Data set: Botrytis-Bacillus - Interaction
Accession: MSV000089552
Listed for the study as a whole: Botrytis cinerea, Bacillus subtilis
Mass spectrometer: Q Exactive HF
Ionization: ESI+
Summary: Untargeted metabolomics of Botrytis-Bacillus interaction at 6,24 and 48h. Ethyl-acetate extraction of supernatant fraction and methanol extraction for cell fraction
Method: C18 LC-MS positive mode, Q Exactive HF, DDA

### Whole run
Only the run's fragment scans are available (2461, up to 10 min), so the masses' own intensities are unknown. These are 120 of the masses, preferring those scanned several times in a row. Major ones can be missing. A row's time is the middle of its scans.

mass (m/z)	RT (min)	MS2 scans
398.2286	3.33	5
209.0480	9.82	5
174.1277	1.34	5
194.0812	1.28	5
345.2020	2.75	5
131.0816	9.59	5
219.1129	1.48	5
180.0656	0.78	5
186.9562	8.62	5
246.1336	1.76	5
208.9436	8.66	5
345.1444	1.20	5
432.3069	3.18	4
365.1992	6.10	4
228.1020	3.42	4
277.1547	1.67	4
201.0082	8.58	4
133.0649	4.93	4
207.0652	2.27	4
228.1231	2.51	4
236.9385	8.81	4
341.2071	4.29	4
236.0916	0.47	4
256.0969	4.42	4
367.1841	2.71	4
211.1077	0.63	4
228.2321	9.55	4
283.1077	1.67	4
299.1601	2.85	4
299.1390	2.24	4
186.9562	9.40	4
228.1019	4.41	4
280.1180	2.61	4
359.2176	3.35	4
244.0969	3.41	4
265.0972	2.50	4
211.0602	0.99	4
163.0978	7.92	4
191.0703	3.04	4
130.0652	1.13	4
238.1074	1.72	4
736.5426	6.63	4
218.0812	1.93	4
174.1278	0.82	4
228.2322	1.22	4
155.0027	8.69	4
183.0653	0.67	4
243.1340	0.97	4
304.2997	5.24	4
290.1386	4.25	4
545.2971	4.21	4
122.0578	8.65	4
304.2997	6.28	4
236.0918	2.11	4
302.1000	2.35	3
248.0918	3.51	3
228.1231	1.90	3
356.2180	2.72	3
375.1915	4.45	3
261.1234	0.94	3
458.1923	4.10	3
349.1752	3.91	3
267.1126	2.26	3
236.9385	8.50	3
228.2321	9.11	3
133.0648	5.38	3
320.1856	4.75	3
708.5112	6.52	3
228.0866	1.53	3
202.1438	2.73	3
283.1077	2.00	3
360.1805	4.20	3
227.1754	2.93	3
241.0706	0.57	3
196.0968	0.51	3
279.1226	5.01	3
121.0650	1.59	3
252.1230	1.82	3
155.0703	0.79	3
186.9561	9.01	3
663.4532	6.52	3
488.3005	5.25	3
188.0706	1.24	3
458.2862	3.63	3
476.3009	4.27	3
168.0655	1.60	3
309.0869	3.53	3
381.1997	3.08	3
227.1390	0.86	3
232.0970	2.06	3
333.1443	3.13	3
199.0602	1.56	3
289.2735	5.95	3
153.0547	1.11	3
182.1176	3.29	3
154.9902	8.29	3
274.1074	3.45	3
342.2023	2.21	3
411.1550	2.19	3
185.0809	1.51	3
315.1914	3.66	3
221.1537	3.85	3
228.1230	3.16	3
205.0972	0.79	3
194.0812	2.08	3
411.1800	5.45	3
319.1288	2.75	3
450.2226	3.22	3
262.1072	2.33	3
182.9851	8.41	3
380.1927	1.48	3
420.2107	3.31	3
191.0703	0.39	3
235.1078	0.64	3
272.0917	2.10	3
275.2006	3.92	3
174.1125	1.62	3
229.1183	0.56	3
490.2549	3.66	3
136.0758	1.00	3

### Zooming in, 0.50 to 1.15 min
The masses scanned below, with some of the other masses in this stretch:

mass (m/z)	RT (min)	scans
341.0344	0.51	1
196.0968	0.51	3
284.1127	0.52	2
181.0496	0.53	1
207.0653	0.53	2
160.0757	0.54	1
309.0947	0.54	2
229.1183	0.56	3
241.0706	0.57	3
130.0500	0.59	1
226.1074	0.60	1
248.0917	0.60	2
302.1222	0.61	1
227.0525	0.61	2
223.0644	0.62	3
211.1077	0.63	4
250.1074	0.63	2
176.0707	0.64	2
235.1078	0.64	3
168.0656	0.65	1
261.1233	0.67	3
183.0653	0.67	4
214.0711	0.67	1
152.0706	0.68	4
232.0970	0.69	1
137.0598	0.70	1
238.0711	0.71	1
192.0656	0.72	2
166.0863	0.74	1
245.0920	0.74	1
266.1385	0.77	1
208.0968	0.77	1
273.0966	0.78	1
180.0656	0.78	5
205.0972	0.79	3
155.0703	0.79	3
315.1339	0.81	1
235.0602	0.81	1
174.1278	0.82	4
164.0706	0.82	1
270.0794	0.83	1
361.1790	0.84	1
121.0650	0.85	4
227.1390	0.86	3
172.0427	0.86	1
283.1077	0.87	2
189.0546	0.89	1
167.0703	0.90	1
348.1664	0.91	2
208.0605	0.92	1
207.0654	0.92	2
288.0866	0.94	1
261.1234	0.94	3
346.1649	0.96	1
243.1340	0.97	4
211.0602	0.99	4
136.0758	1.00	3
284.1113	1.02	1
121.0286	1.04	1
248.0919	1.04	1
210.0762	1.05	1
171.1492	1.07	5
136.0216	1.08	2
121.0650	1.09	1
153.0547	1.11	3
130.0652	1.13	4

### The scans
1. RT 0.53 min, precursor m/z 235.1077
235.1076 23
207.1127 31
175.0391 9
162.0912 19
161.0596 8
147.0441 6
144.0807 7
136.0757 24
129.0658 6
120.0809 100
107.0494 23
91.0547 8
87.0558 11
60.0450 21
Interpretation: Ion C12H15N2O3+, likely [M+H]+ of C12H14N2O3; structure open.
Chance of each structure: CYCLO(-PHE-SER), O=C1NC(Cc2ccccc2)C(=O)NC1CO as [M+H]+, p=0.39; cyclo(L-Tyr-Ala), CC1NC(=O)C(Cc2ccc(O)cc2)NC1=O as [M+H]+, p=0.04; Ser-phe, NC(CO)C(=O)NC(Cc1ccccc1)C(=O)O as [M+H-H2O]+, p=0.04; none of these, p=0.53
Assigned peaks: 235.1076 precursor; 207.1127 C11H15N2O2+ (loss of CO); 175.0391 C10H7O3+ (loss of C2H8N2); 162.0912 C10H12NO+ (loss of C2H3NO2); 161.0596 C10H9O2+ (loss of C2H6N2O); 147.0441 C9H7O2+ (loss of C3H8N2O); 144.0807 C10H10N+ (loss of C2H5NO3); 136.0757 C8H10NO+ (loss of C4H5NO2); 129.0658 C5H9N2O2+; 120.0809 C8H10N+; 107.0494 C7H7O+; 91.0547 C7H7+; 87.0558 C3H7N2O+; 60.0450 C2H6NO+

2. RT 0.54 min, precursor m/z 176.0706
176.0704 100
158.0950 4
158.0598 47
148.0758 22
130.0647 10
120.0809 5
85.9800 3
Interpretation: Ion C10H10NO2+, likely [M+H]+ of C10H9NO2; structure open.
Assigned peaks: 176.0704 precursor; 158.0598 C10H8NO+ (loss of H2O); 148.0758 C9H10NO+ (loss of CO); 130.0647 C9H8N+ (loss of CH2O2); 120.0809 C8H10N+ (loss of C2O2)

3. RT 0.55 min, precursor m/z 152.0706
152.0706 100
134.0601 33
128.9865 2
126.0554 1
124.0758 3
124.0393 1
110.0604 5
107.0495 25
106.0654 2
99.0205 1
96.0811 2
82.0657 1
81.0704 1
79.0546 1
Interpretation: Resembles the [M+H-H2O]+ spectrum of 3,4-dihydroxyphenylglycol (OCC(O)c1ccc(O)c(O)c1, m/z 153.0546); the precursor differs by +HN -O. Ion formula C8H10NO2+. Probably O replaced by NH (such as acid to amide); the site is not known. The link is tentative.
Assigned peaks: 152.0706 precursor; 134.0601 C8H8NO+ (loss of H2O); 124.0758 C7H10NO+ (loss of CO); 110.0604 C6H8NO+ (loss of C2H2O); 107.0495 C7H7O+ (loss of CH3NO); 106.0654 C7H8N+ (loss of CH2O2); 96.0811 C6H10N+ (loss of C2O2); 82.0657 C5H8N+ (loss of C3H2O2); 81.0704 C6H9+ (loss of C2HNO2); 79.0546 C6H7+ (loss of C2H3NO2)

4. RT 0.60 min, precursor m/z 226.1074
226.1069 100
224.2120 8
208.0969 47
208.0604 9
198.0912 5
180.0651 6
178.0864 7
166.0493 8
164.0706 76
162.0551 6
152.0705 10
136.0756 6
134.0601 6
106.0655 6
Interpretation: Ion C11H16NO4+, likely [M+H]+ of C11H15NO4; structure open.
Assigned peaks: 226.1069 precursor; 208.0969 C11H14NO3+ (loss of H2O); 180.0651 C9H10NO3+ (loss of C2H6O); 178.0864 C10H12NO2+ (loss of CH4O2); 166.0493 C8H8NO3+ (loss of C3H8O); 164.0706 C9H10NO2+ (loss of C2H6O2); 162.0551 C9H8NO2+; 152.0705 C8H10NO2+ (loss of C3H6O2); 136.0756 C8H10NO+ (loss of C3H6O3); 134.0601 C8H8NO+ (loss of C3H8O3); 106.0655 C7H8N+

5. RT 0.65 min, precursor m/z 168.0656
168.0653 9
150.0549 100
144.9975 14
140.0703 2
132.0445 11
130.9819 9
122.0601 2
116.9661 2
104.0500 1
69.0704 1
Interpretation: Composition C8H10NO3+; not identified further.
Assigned peaks: 168.0653 precursor; 150.0549 C8H8NO2+ (loss of H2O); 132.0445 C8H6NO+ (loss of 2 H2O)

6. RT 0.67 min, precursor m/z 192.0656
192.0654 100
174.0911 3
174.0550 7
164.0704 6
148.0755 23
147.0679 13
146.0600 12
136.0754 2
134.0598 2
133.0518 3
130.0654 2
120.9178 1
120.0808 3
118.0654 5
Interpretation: Composition C10H10NO3+; not identified further.
Assigned peaks: 192.0654 precursor; 174.0550 C10H8NO2+ (loss of H2O); 164.0704 C9H10NO2+ (loss of CO); 148.0755 C9H10NO+ (loss of CO2); 147.0679 C9H9NO+•; 146.0600 C9H8NO+ (loss of CH2O2); 136.0754 C8H10NO+ (loss of C2O2); 134.0598 C8H8NO+ (loss of C2H2O2); 133.0518 C8H7NO+•; 130.0654 C9H8N+ (loss of CH2O3); 120.0808 C8H10N+ (loss of C2O3); 118.0654 C8H8N+ (loss of C2H2O3)

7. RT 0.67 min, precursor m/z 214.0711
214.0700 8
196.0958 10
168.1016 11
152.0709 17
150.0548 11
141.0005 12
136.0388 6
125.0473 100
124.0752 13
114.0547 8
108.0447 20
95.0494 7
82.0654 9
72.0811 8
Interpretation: Ion C9H12NO5+, likely [M+H]+ of C9H11NO5; structure open.
Chance of each structure for C9H11NO5 [M+H]+: 2-(3,4-dihydroxyanilino)-3-hydroxypropanoic acid, O=C(O)C(CO)Nc1ccc(O)c(O)c1 (in silico), p=0.13; none of these, p=0.87
Assigned peaks: 214.0700 precursor; 152.0709 C8H10NO2+ (loss of CH2O3); 150.0548 C8H8NO2+ (loss of CH2O2 + H2O); 136.0388 C7H6NO2+ (loss of C2H6O3); 125.0473 C6H7NO2+•; 124.0752 C7H10NO+ (loss of C2H2O4); 114.0547 C5H8NO2+; 108.0447 C6H6NO+; 95.0494 C6H7O+; 82.0654 C5H8N+

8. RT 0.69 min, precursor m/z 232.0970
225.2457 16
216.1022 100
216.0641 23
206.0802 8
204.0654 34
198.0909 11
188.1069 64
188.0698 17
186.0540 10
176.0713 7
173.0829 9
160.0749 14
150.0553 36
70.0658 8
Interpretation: Ion formula probably C13H14NO3+.

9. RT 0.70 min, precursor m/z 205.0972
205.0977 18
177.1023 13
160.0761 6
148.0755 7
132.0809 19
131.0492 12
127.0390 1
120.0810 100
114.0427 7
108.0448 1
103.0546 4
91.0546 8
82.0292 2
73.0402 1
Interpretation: Composition C11H13N2O2+; not identified further.
Assigned peaks: 205.0977 precursor; 177.1023 C10H13N2O+ (loss of CO); 160.0761 C10H10NO+ (loss of CH3NO); 148.0755 C9H10NO+ (loss of C2H3NO); 132.0809 C9H10N+ (loss of C2H3NO2); 131.0492 C9H7O+ (loss of C2H6N2O); 120.0810 C8H10N+ (loss of C3H3NO2); 91.0546 C7H7+

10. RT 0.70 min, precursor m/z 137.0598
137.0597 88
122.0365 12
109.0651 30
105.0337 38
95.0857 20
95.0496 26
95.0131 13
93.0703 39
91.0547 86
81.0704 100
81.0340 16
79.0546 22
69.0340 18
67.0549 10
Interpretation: Composition C8H9O2+; not identified further.
Assigned peaks: 137.0597 precursor; 122.0365 C7H6O2+•; 109.0651 C7H9O+ (loss of CO); 105.0337 C7H5O+ (loss of CH4O); 95.0496 C6H7O+ (loss of C2H2O); 95.0131 C5H3O2+ (loss of C3H6); 93.0703 C7H9+ (loss of CO2); 91.0547 C7H7+ (loss of CH2O2); 81.0704 C6H9+ (loss of C2O2); 81.0340 C5H5O+ (loss of C3H4O); 79.0546 C6H7+ (loss of C2H2O2); 69.0340 C4H5O+ (loss of C4H4O); 67.0549 C5H7+ (loss of C3H2O2)

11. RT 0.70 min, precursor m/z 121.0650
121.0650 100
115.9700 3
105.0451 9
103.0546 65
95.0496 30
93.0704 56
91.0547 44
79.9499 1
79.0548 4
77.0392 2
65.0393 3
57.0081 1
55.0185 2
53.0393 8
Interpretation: Composition C8H9O+; not identified further.
Assigned peaks: 121.0650 precursor; 103.0546 C8H7+ (loss of H2O); 95.0496 C6H7O+ (loss of C2H2); 93.0704 C7H9+ (loss of CO); 91.0547 C7H7+ (loss of CH2O); 79.0548 C6H7+ (loss of C2H2O); 65.0393 C5H5+ (loss of C3H4O); 53.0393 C4H5+ (loss of C4H4O)

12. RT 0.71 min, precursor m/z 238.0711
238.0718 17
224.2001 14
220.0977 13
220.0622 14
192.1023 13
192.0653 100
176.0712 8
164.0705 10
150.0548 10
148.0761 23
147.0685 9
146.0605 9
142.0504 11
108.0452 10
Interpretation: Composition C11H12NO5+; not identified further.
Assigned peaks: 238.0718 precursor; 192.0653 C10H10NO3+ (loss of CH2O2); 176.0712 C10H10NO2+ (loss of CH2O3); 164.0705 C9H10NO2+ (loss of C2H2O3); 150.0548 C8H8NO2+ (loss of C3H4O3); 148.0761 C9H10NO+ (loss of C2H2O4); 146.0605 C9H8NO+ (loss of C2H4O4); 142.0504 C6H8NO3+ (loss of C5H4O2); 108.0452 C6H6NO+

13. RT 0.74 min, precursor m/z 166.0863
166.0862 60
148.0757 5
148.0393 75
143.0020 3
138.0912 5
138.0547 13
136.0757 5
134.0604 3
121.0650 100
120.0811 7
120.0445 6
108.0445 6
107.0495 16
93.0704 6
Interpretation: Composition C9H12NO2+; not identified further.
Chance of each structure for C9H11NO2 [M+H]+: N-Formyltyramine, O=CNCCc1ccc(O)cc1, p=0.06; Phenylalanine, NC(Cc1ccccc1)C(=O)O, p=0.04; none of these, p=0.90
Assigned peaks: 166.0862 precursor; 148.0757 C9H10NO+ (loss of H2O); 138.0912 C8H12NO+ (loss of CO); 138.0547 C7H8NO2+ (loss of C2H4); 136.0757 C8H10NO+ (loss of CH2O); 121.0650 C8H9O+ (loss of CH3NO); 120.0811 C8H10N+ (loss of CH2O2); 120.0445 C7H6NO+ (loss of C2H6O); 108.0445 C6H6NO+ (loss of C3H6O); 107.0495 C7H7O+ (loss of C2H5NO); 93.0704 C7H9+ (loss of C2H3NO2)

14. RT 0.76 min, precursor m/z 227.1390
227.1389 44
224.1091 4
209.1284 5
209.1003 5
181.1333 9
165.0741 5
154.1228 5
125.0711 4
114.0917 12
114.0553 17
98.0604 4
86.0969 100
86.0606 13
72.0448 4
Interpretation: Ion C11H19N2O3+, likely [M+H]+ of C11H18N2O3; structure open. Class: Carboxylic acids and derivatives.
Chance of each structure for C11H18N2O3 [M+H]+: CC(C)CC1NC(=O)C2C(O)CCN2C1=O, p=0.07; cyclo(L-Leu-L-4-Hyp), CC(C)CC1NC(=O)C2CC(O)CN2C1=O, p=0.06; CC(C)CC1N=C(O)C2CCC(O)N2C1=O, p=0.04; none of these, p=0.83
Assigned peaks: 227.1389 precursor; 209.1284 C11H17N2O2+ (loss of H2O); 181.1333 C10H17N2O+ (loss of CH2O2); 154.1228 C9H16NO+ (loss of C2H3NO2); 125.0711 C6H9N2O+; 114.0917 C6H12NO+; 114.0553 C5H8NO2+; 98.0604 C5H8NO+; 86.0969 C5H12N+; 86.0606 C4H8NO+

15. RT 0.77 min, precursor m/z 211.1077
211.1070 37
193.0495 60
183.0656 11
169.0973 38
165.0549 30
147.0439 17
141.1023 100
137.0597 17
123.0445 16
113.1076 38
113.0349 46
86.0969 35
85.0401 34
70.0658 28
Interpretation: Ion formula probably C10H15N2O3+.
Assigned peaks: 211.1070 precursor; 169.0973 C8H13N2O2+ (loss of C2H2O); 165.0549 C9H9O3+ (loss of CH6N2); 147.0439 C9H7O2+; 141.1023 C7H13N2O+ (loss of C3H2O2); 137.0597 C8H9O2+ (loss of C2H6N2O); 123.0445 C7H7O2+ (loss of C3H8N2O); 113.1076 C6H13N2+ (loss of C4H2O3); 113.0349 C4H5N2O2+ (loss of C6H10O); 86.0969 C5H12N+; 85.0401 C3H5N2O+; 70.0658 C4H8N+

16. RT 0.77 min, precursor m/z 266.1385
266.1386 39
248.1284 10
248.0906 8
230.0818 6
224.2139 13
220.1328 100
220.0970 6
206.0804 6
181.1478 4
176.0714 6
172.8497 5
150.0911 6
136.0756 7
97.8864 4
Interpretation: Composition C14H20NO4+; not identified further.
Assigned peaks: 266.1386 precursor; 248.1284 C14H18NO3+ (loss of H2O); 220.1328 C13H18NO2+ (loss of CH2O2); 220.0970 C12H14NO3+ (loss of C2H6O); 176.0714 C10H10NO2+ (loss of C4H10O2); 150.0911 C9H12NO+; 136.0756 C8H10NO+

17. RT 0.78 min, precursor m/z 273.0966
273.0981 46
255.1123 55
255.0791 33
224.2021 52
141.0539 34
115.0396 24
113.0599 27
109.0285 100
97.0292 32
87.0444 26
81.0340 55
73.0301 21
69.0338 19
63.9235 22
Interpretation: Composition C12H17O7+; not identified further.
Assigned peaks: 273.0981 precursor; 115.0396 C5H7O3+; 113.0599 C6H9O2+; 109.0285 C6H5O2+; 97.0292 C5H5O2+; 87.0444 C4H7O2+; 81.0340 C5H5O+; 69.0338 C4H5O+

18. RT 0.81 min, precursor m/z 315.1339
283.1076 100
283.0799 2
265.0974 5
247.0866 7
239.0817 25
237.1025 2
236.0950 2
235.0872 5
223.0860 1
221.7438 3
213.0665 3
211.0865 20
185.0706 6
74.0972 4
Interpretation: Ion C17H19N2O4+, likely [M+H]+ of C17H18N2O4; structure open.
Chance of each structure for C17H18N2O4 [M+H]+: COC(CC(=O)c1nccc2c1[nH]c1ccccc12)C(O)CO (in silico), p=0.18; none of these, p=0.82
Assigned peaks: 283.1076 C16H15N2O3+ (loss of CH4O); 265.0974 C16H13N2O2+; 247.0866 C16H11N2O+; 239.0817 C14H11N2O2+ (loss of C3H8O2); 235.0872 C15H11N2O+; 211.0865 C13H11N2O+; 185.0706 C11H9N2O+

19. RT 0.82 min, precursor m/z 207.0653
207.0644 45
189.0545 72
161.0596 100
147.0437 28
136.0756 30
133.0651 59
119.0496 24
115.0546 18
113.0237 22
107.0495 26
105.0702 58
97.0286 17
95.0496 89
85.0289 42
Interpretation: Composition C11H11O4+; not identified further.
Assigned peaks: 207.0644 precursor; 189.0545 C11H9O3+ (loss of H2O); 161.0596 C10H9O2+ (loss of CH2O2); 147.0437 C9H7O2+ (loss of C2H4O2); 133.0651 C9H9O+ (loss of C2H2O3); 119.0496 C8H7O+ (loss of C3H4O3); 115.0546 C9H7+ (loss of C2H4O4); 113.0237 C5H5O3+ (loss of C6H6O); 107.0495 C7H7O+; 105.0702 C8H9+; 97.0286 C5H5O2+; 95.0496 C6H7O+; 85.0289 C4H5O2+

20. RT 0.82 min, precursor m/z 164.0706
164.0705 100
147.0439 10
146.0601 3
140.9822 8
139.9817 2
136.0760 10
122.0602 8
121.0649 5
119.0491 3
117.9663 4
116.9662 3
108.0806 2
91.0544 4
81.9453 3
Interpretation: Composition C9H10NO2+; not identified further.
Assigned peaks: 164.0705 precursor; 147.0439 C9H7O2+ (loss of NH3); 146.0601 C9H8NO+ (loss of H2O); 136.0760 C8H10NO+ (loss of CO); 122.0602 C7H8NO+ (loss of C2H2O); 121.0649 C8H9O+ (loss of HNCO); 119.0491 C8H7O+ (loss of CH3NO); 108.0806 C7H10N+ (loss of C2O2); 91.0544 C7H7+ (loss of C2H3NO2)

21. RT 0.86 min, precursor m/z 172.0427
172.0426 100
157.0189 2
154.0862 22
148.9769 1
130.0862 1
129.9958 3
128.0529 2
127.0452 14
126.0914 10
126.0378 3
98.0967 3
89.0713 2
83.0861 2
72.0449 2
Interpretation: Ion formula probably C7H10NO2S+.

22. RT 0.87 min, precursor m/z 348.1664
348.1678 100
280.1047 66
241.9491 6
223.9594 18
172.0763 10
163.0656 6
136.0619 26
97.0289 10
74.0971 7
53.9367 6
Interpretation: Mass differences fit C5H8 to 280.1047. Small ions: 136.0619 C5H6N5+, 97.0289 C5H5O2+. Tentative formulas, best first: C16H22N5O4+, score 0.32.

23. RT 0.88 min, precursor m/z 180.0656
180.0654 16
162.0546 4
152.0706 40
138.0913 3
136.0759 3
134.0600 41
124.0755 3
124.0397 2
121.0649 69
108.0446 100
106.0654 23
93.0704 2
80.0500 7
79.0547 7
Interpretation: Composition C9H10NO3+; not identified further.
Chance of each structure: alapyridaine, CC(C(=O)[O-])[n+]1cc(O)ccc1CO as [M+H-H2O]+, p=0.04; 2-[2-formyl-5-(hydroxymethyl)pyrrol-1-yl]propanoic acid, CC(C(=O)O)n1c(C=O)ccc1CO as [M+H-H2O]+ (in silico), p=0.04; CC1C(=O)OCc2ccc(C=O)n21 as [M+H]+, p=0.03; none of these, p=0.89
Assigned peaks: 180.0654 precursor; 152.0706 C8H10NO2+ (loss of CO); 134.0600 C8H8NO+ (loss of CH2O2); 121.0649 C8H9O+ (loss of CHNO2); 108.0446 C6H6NO+ (loss of C3H4O2); 106.0654 C7H8N+ (loss of C2H2O3); 80.0500 C5H6N+; 79.0547 C6H7+

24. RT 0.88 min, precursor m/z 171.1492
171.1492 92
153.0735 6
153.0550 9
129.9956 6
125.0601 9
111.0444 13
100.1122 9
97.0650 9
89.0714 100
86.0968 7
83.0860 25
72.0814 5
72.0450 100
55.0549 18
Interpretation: Ion C9H19N2O+, likely [M+H]+ of C9H18N2O; structure open.
Chance of each structure for C9H18N2O [M+H]+: 3-Cyclohexyl-1,1-dimethylurea, CN(C)C(=O)NC1CCCCC1, p=0.37; none of these, p=0.63
Assigned peaks: 171.1492 precursor; 100.1122 C6H14N+ (loss of C3H5NO); 97.0650 C6H9O+ (loss of C3H10N2); 89.0714 C3H9N2O+ (loss of C6H10); 86.0968 C5H12N+ (loss of C4H7NO); 83.0860 C6H11+ (loss of C3H8N2O); 72.0814 C4H10N+ (loss of C5H9NO); 72.0450 C3H6NO+ (loss of C6H13N); 55.0549 C4H7+

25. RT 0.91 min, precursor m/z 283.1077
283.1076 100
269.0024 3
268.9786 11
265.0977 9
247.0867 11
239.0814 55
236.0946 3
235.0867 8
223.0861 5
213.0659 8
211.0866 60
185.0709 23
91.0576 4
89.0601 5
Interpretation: Composition C16H15N2O3+; not identified further.
Assigned peaks: 283.1076 precursor; 265.0977 C16H13N2O2+ (loss of H2O); 247.0867 C16H11N2O+ (loss of 2 H2O); 239.0814 C14H11N2O2+ (loss of C2H4O); 235.0867 C15H11N2O+ (loss of CH4O2); 213.0659 C12H9N2O2+ (loss of C4H6O); 211.0866 C13H11N2O+ (loss of C3H4O2); 185.0709 C11H9N2O+ (loss of C5H6O2)

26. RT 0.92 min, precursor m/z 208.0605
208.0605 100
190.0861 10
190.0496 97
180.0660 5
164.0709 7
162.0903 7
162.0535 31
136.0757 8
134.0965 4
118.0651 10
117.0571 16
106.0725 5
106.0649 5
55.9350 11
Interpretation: Ion C10H10NO4+, likely [M+H]+ of C10H9NO4; structure open.
Assigned peaks: 208.0605 precursor; 190.0496 C10H8NO3+ (loss of H2O); 180.0660 C9H10NO3+ (loss of CO); 164.0709 C9H10NO2+ (loss of CO2); 136.0757 C8H10NO+ (loss of C2O3); 118.0651 C8H8N+ (loss of C2H2O4); 117.0571 C8H7N+•; 106.0649 C7H8N+

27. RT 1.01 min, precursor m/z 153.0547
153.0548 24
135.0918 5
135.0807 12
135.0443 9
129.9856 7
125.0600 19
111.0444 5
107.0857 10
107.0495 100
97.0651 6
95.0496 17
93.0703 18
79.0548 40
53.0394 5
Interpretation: Composition C8H9O3+; not identified further.
Assigned peaks: 153.0548 precursor; 135.0443 C8H7O2+ (loss of H2O); 125.0600 C7H9O2+ (loss of CO); 111.0444 C6H7O2+ (loss of C2H2O); 107.0495 C7H7O+ (loss of CH2O2); 97.0651 C6H9O+ (loss of C2O2); 95.0496 C6H7O+ (loss of C2H2O2); 79.0548 C6H7+ (loss of C2H2O3); 53.0394 C4H5+

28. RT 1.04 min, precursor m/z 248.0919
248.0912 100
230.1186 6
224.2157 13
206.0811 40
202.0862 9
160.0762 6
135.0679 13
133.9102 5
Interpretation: Ion C13H14NO4+, likely [M+H]+ of C13H13NO4; structure open.
Assigned peaks: 248.0912 precursor; 206.0811 C11H12NO3+ (loss of C2H2O); 202.0862 C12H12NO2+ (loss of CH2O2); 160.0762 C10H10NO+ (loss of C3H4O3); 135.0679 C8H9NO+•

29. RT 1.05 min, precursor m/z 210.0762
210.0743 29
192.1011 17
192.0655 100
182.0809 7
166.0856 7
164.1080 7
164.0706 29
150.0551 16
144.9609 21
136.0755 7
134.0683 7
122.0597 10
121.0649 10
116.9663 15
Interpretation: Ion C10H12NO4+, likely [M+H]+ of C10H11NO4; structure open.
Assigned peaks: 210.0743 precursor; 192.0655 C10H10NO3+ (loss of H2O); 182.0809 C9H12NO3+ (loss of CO); 164.0706 C9H10NO2+ (loss of CH2O2); 150.0551 C8H8NO2+ (loss of C2H4O2); 136.0755 C8H10NO+ (loss of C2H2O3); 122.0597 C7H8NO+ (loss of C3H4O3); 121.0649 C8H9O+ (loss of C2H3NO3)

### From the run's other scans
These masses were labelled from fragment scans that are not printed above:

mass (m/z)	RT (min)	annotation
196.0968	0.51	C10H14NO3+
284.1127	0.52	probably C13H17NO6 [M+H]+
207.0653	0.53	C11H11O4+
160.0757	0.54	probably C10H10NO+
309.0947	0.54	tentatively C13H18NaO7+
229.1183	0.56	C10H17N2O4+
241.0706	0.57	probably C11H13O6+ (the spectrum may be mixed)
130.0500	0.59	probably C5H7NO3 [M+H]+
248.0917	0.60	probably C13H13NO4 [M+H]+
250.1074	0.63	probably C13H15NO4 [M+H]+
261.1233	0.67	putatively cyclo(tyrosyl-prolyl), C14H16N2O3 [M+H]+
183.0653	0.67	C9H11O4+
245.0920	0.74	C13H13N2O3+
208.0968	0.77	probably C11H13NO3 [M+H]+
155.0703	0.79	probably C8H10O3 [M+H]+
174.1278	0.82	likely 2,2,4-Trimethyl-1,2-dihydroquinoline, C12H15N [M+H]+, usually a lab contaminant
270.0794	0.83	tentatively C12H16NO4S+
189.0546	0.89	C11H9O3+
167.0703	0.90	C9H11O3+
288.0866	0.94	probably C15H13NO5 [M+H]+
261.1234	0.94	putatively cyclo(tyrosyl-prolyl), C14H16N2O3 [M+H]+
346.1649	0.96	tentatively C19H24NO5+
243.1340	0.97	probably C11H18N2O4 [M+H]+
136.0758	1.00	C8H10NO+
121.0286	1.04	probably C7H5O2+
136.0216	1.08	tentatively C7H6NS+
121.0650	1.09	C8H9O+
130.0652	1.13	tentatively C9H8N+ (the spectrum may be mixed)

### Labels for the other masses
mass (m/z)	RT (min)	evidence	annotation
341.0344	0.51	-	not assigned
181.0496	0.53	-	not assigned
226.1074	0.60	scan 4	probably C11H15NO4 [M+H]+
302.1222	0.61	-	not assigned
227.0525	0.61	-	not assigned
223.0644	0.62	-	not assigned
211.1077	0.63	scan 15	tentatively C10H15N2O3+
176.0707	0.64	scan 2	probably C10H9NO2 [M+H]+
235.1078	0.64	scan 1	probably C12H14N2O3 [M+H]+
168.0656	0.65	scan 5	C8H10NO3+
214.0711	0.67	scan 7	probably C9H11NO5 [M+H]+
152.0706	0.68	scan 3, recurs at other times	C8H10NO2+ (perhaps background, or a peak's tail)
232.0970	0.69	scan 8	tentatively C13H14NO3+
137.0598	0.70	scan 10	C8H9O2+
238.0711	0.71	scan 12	C11H12NO5+
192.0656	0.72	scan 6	C10H10NO3+
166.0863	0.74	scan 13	C9H12NO2+
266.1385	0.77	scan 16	C14H20NO4+
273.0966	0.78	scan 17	C12H17O7+
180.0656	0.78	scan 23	C9H10NO3+
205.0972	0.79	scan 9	C11H13N2O2+
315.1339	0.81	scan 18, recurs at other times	probably C17H18N2O4 [M+H]+ (perhaps background, or a peak's tail)
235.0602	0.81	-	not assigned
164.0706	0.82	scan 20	C9H10NO2+
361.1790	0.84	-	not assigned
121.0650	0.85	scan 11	C8H9O+
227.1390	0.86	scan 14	probably C11H18N2O3 [M+H]+
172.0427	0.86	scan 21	tentatively C7H10NO2S+
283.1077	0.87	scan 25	C16H15N2O3+
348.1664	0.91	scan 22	not assigned
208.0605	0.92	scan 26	probably C10H9NO4 [M+H]+
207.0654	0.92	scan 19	C11H11O4+
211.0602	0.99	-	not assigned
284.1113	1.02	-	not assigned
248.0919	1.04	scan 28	probably C13H13NO4 [M+H]+
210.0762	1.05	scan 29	probably C10H11NO4 [M+H]+
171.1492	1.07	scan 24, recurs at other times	probably C9H18N2O [M+H]+ (perhaps background, or a peak's tail)
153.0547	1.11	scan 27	C8H9O3+